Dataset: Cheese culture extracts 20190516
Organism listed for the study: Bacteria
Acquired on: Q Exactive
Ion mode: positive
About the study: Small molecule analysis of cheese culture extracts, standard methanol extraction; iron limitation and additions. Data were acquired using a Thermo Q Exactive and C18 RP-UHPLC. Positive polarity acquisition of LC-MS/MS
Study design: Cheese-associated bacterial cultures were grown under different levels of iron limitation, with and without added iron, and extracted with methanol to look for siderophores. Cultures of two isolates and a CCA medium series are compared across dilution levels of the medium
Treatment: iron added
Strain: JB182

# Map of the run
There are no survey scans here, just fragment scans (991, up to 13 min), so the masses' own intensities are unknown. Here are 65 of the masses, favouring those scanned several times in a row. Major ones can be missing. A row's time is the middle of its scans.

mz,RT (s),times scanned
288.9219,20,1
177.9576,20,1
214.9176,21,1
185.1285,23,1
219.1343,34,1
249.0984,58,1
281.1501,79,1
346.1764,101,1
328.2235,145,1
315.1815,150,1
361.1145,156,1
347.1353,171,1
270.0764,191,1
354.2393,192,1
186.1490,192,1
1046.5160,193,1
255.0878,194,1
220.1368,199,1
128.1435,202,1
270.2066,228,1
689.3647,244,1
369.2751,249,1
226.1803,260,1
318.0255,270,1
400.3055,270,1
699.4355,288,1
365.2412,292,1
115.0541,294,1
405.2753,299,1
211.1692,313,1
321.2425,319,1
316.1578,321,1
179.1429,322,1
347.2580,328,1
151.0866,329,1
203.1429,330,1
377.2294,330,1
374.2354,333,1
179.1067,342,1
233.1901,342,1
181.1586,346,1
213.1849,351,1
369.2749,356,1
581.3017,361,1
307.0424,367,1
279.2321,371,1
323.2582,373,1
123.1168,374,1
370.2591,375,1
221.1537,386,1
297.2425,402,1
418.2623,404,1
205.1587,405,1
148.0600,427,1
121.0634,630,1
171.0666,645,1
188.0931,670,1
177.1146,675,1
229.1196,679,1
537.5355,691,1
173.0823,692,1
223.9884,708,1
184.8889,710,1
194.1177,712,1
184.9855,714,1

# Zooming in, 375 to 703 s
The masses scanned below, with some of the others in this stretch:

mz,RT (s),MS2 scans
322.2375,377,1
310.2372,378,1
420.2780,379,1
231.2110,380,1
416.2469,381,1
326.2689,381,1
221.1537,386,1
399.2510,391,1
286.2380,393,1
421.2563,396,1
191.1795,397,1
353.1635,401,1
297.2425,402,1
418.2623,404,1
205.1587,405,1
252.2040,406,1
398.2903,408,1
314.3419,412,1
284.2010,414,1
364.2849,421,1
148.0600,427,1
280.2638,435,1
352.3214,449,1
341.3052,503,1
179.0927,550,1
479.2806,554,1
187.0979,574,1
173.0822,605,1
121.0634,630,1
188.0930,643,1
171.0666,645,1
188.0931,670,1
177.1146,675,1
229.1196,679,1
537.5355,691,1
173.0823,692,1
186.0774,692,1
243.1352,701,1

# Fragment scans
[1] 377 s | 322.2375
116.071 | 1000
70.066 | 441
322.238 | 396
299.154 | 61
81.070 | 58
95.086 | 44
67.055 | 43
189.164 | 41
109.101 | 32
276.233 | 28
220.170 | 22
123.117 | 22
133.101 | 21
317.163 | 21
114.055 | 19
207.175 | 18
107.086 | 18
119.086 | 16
Level 3: related to the [M+H-H2O]+ ion of 3-hydroxylauroyl proline, CCCCCCCCCC(O)CC(=O)N1CCCC1C(=O)O, with +C2H2 (+26.0157 Da). Ion formula C19H32NO3+. Suggests C2H2 more (two carbons and a double bond).
Annotated peaks:
- 67.055 = C5H7+
- 70.066 = C4H8N+
- 81.070 = C6H9+
- 95.086 = C7H11+
- 107.086 = C8H11+
- 109.101 = C8H13+
- 114.055 = C5H8NO2+
- 116.071 = C5H10NO2+
- 119.086 = C9H11+
- 123.117 = C9H15+ (C10H17NO3 lost)
- 133.101 = C10H13+ (C9H19NO3 lost)
- 189.164 = C14H21+ (C5H11NO3 lost)
- 207.175 = C14H23O+ (C5H9NO2 lost)
- 276.233 = C18H30NO+ (CH2O2 lost)
- 322.238 = precursor

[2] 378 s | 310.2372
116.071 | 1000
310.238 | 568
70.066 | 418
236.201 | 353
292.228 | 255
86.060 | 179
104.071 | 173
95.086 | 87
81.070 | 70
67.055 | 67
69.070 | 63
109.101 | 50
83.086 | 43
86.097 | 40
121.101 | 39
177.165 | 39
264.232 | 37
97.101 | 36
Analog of 3-hydroxytridecanoyl proline (CCCCCCCCCCC(O)CC(=O)N1CCCC1C(=O)O); mass difference -18.0106, -H2O. Ion formula C18H32NO3+. The formula is firmer than the structure.
Annotated peaks:
- 67.055 = C5H7+
- 69.070 = C5H9+
- 70.066 = C4H8N+
- 81.070 = C6H9+
- 83.086 = C6H11+
- 95.086 = C7H11+
- 97.101 = C7H13+
- 109.101 = C8H13+
- 116.071 = C5H10NO2+ (C13H22O lost)
- 121.101 = C9H13+ (C9H19NO3 lost)
- 177.165 = C13H21+ (C5H11NO3 lost)
- 264.232 = C17H30NO+ (CH2O2 lost)
- 292.228 = C18H30NO2+ (H2O lost)
- 310.238 = precursor

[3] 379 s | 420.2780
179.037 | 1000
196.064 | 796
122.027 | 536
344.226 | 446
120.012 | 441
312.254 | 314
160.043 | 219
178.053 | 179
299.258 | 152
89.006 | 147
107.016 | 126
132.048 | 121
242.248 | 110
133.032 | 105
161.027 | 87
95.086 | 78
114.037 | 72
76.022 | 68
Likely formula C21H41NO5S ([M+H]+, ion C21H42NO5S+). Likely class: Carboxylic acids and derivatives.
Annotated peaks:
- 76.022 = C2H6NS+
- 89.006 = C3H5OS+
- 95.086 = C7H11+
- 107.016 = C3H7O2S+
- 114.037 = C5H8NS+
- 120.012 = C3H6NO2S+
- 122.027 = C3H8NO2S+
- 132.048 = C5H10NOS+
- 133.032 = C5H9O2S+
- 160.043 = C6H10NO2S+
- 161.027 = C6H9O3S+
- 178.053 = C6H12NO3S+
- 179.037 = C6H11O4S+
- 196.064 = C6H14NO4S+
- 242.248 = C15H32NO+ (C6H10O4S lost)
- 299.258 = C18H35O3+ (C3H7NO2S lost)
- 312.254 = C18H34NO3+ (C3H8O2S lost)
- 344.226 = C18H34NO3S+ (C3H8O2 lost)
Structure candidates for C21H41NO5S [M+H]+, most likely first:
- CCCCCCCCCCCCCCC(=O)NC(CSCC(O)CO)C(=O)O (in silico), p=0.23
- not listed, p=0.77

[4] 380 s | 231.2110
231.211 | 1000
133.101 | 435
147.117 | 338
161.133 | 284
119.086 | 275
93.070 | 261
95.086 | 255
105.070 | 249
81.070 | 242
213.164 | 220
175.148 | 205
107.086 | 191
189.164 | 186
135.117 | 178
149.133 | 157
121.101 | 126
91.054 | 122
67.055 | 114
The ion is C17H27+.
Annotated peaks:
- 67.055 = C5H7+ (C12H20 lost)
- 81.070 = C6H9+ (C11H18 lost)
- 91.054 = C7H7+ (C10H20 lost)
- 93.070 = C7H9+ (C10H18 lost)
- 95.086 = C7H11+ (C10H16 lost)
- 105.070 = C8H9+ (C9H18 lost)
- 107.086 = C8H11+ (C9H16 lost)
- 119.086 = C9H11+ (C8H16 lost)
- 121.101 = C9H13+ (C8H14 lost)
- 133.101 = C10H13+ (C7H14 lost)
- 135.117 = C10H15+ (C7H12 lost)
- 147.117 = C11H15+ (C6H12 lost)
- 149.133 = C11H17+ (C6H10 lost)
- 161.133 = C12H17+ (C5H10 lost)
- 175.148 = C13H19+ (C4H8 lost)
- 189.164 = C14H21+ (C3H6 lost)
- 231.211 = precursor

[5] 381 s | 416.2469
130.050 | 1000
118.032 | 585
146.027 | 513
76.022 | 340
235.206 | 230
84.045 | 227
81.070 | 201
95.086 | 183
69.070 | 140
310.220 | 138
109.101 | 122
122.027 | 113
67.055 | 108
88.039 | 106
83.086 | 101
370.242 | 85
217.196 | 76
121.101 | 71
Likely formula C21H37NO5S ([M+H]+, ion C21H38NO5S+). Likely class: Carboxylic acids and derivatives.
Annotated peaks:
- 67.055 = C5H7+
- 69.070 = C5H9+
- 76.022 = C2H6NS+
- 81.070 = C6H9+
- 83.086 = C6H11+
- 84.045 = C4H6NO+
- 88.039 = C3H6NO2+
- 95.086 = C7H11+
- 109.101 = C8H13+
- 118.032 = C4H8NOS+
- 121.101 = C9H13+
- 122.027 = C3H8NO2S+
- 130.050 = C5H8NO3+
- 146.027 = C5H8NO2S+
- 217.196 = C16H25+ (C5H13NO5S lost)
- 235.206 = C16H27O+ (C5H11NO4S lost)
- 310.220 = C18H32NOS+ (C3H6O4 lost)
- 370.242 = C20H36NO3S+ (CH2O2 lost)

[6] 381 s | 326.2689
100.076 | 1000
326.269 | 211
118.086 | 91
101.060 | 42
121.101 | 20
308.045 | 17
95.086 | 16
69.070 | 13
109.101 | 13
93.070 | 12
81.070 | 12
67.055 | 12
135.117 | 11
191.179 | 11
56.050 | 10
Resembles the [M+H]+ spectrum of a known compound (CCCCCCCCCCCCC(=O)NC(C(=O)O)C(C)C, m/z 314.2690); the precursor differs by +C. Ion C19H36NO3+, neutral C19H35NO3.
Annotated peaks:
- 56.050 = C3H6N+
- 67.055 = C5H7+
- 69.070 = C5H9+
- 81.070 = C6H9+
- 93.070 = C7H9+
- 95.086 = C7H11+
- 100.076 = C5H10NO+
- 101.060 = C5H9O2+
- 109.101 = C8H13+
- 118.086 = C5H12NO2+
- 121.101 = C9H13+
- 326.269 = precursor

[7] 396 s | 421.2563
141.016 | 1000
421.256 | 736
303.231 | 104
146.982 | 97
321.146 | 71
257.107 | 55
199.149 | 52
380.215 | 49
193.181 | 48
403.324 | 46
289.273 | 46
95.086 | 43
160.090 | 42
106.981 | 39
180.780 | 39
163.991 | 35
Tentatively 12-(3-carboxypropanoyloxy)octadec-9-enoic acid, CCCCCCC(CC=CCCCCCCCC(=O)O)OC(=O)CCC(=O)O or a related isomer (C22H38O6, [M+Na]+). Likely class: Fatty Acyls.
Annotated peaks:
- 95.086 = C7H11+
- 141.016 = C4H6NaO4+
- 199.149 = C15H19+
- 421.256 = precursor
Structure candidates for C22H38O6 [M+Na]+, most likely first:
- 12-(3-carboxypropanoyloxy)octadec-9-enoic acid, CCCCCCC(CC=CCCCCCCCC(=O)O)OC(=O)CCC(=O)O, p=0.42
- not listed, p=0.58

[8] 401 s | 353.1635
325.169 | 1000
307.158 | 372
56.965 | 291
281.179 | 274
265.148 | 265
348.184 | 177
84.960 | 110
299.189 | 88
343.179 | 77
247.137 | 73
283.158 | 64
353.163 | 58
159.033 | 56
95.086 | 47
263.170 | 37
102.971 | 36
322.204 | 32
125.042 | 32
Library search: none. Candidate ion formulas, none certain: C15H29O7S+, score 0.11. Precursor loses CO to 325.169, CH2O2 to 307.158.

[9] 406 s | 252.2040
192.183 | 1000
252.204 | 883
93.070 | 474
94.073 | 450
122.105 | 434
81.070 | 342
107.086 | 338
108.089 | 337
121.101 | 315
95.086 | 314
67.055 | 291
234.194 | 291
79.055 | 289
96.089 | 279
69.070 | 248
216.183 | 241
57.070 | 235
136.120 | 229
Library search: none. No confident formula. Precursor loses H2O to 234.194, 2 H2O to 216.183, C2H4O2 to 192.183. By mass alone: 69.070 C5H9+, 57.070 C4H9+.

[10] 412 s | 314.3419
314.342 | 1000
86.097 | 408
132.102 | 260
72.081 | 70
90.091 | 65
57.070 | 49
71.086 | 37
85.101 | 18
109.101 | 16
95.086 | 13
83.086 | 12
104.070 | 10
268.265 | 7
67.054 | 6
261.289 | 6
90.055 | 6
Best ion formula, uncertain: C20H44NO+.
Annotated peaks:
- 57.070 = C4H9+
- 71.086 = C5H11+
- 72.081 = C4H10N+
- 85.101 = C6H13+
- 86.097 = C5H12N+
- 90.091 = C4H12NO+
- 314.342 = precursor

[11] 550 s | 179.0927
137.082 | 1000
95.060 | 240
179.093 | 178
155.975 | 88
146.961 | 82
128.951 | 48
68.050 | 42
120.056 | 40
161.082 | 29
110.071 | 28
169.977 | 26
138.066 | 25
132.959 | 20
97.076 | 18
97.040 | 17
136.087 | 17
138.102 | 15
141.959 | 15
Likely formula C8H10N4O ([M+H]+, ion C8H11N4O+).
Annotated peaks:
- 68.050 = C4H6N+ (C4H5N3O lost)
- 95.060 = C5H7N2+ (C3H4N2O lost)
- 120.056 = C6H6N3+ (C2H5NO lost)
- 137.082 = C6H9N4+ (C2H2O lost)
- 179.093 = precursor

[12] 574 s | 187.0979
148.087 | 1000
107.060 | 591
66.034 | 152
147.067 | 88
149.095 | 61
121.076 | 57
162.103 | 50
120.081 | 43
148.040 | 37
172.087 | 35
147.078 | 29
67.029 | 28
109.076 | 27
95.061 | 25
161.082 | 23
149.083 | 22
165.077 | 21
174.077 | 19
Best ion formula, uncertain: C10H11N4+.
Annotated peaks:
- 66.034 = C4H4N+ (C6H7N3 lost)
- 107.060 = C6H7N2+ (C4H4N2 lost)
- 120.081 = C8H10N+ (C2HN3 lost)
- 121.076 = C7H9N2+ (C3H2N2 lost)
- 147.067 = C7H7N4+ (C3H4 lost)
- 148.087 = C8H10N3+ (C2HN lost)

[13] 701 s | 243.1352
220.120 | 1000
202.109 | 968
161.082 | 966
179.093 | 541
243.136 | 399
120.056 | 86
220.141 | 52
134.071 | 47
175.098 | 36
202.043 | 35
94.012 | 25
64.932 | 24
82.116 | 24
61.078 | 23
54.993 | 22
The ion is C12H15N6+. Another ion of the same compound would help confirm this.
Annotated peaks:
- 120.056 = C6H6N3+ (C6H9N3 lost)
- 134.071 = C7H8N3+ (C5H7N3 lost)
- 161.082 = C8H9N4+ (C4H6N2 lost)
- 202.109 = C10H12N5+ (C2H3N lost)
- 243.136 = precursor

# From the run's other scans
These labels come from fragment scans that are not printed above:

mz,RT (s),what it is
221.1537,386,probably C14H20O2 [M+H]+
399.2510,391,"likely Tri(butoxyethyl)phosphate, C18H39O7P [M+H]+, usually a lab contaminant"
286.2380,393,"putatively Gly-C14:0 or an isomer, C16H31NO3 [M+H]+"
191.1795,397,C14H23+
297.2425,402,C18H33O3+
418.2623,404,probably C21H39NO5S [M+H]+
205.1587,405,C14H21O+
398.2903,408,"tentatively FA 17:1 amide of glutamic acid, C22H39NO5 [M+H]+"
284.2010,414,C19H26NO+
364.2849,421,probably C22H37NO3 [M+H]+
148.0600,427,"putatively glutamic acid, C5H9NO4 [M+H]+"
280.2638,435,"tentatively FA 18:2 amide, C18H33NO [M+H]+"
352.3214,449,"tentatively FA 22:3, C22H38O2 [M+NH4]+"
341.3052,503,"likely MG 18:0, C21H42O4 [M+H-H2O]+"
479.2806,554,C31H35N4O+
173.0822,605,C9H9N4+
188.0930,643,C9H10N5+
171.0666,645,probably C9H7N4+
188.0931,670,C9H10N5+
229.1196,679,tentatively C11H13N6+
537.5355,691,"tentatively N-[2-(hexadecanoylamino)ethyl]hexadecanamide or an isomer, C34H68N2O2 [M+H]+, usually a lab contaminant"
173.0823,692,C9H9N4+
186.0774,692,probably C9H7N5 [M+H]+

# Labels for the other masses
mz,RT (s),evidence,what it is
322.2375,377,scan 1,C19H32NO3+
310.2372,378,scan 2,C18H32NO3+
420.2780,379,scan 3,probably C21H41NO5S [M+H]+
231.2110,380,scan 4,C17H27+
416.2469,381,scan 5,probably C21H37NO5S [M+H]+
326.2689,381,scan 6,probably C19H35NO3 [M+H]+
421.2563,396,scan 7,"tentatively 12-(3-carboxypropanoyloxy)octadec-9-enoic acid or an isomer, C22H38O6 [M+Na]+"
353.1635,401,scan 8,no label
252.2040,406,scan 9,no label
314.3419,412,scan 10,tentatively C20H44NO+
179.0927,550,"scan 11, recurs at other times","probably C8H10N4O [M+H]+ (perhaps background, or a peak's tail)"
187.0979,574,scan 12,tentatively C10H11N4+
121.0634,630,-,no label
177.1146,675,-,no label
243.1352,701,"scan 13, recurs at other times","probably C12H15N6+ (perhaps background, or a peak's tail)"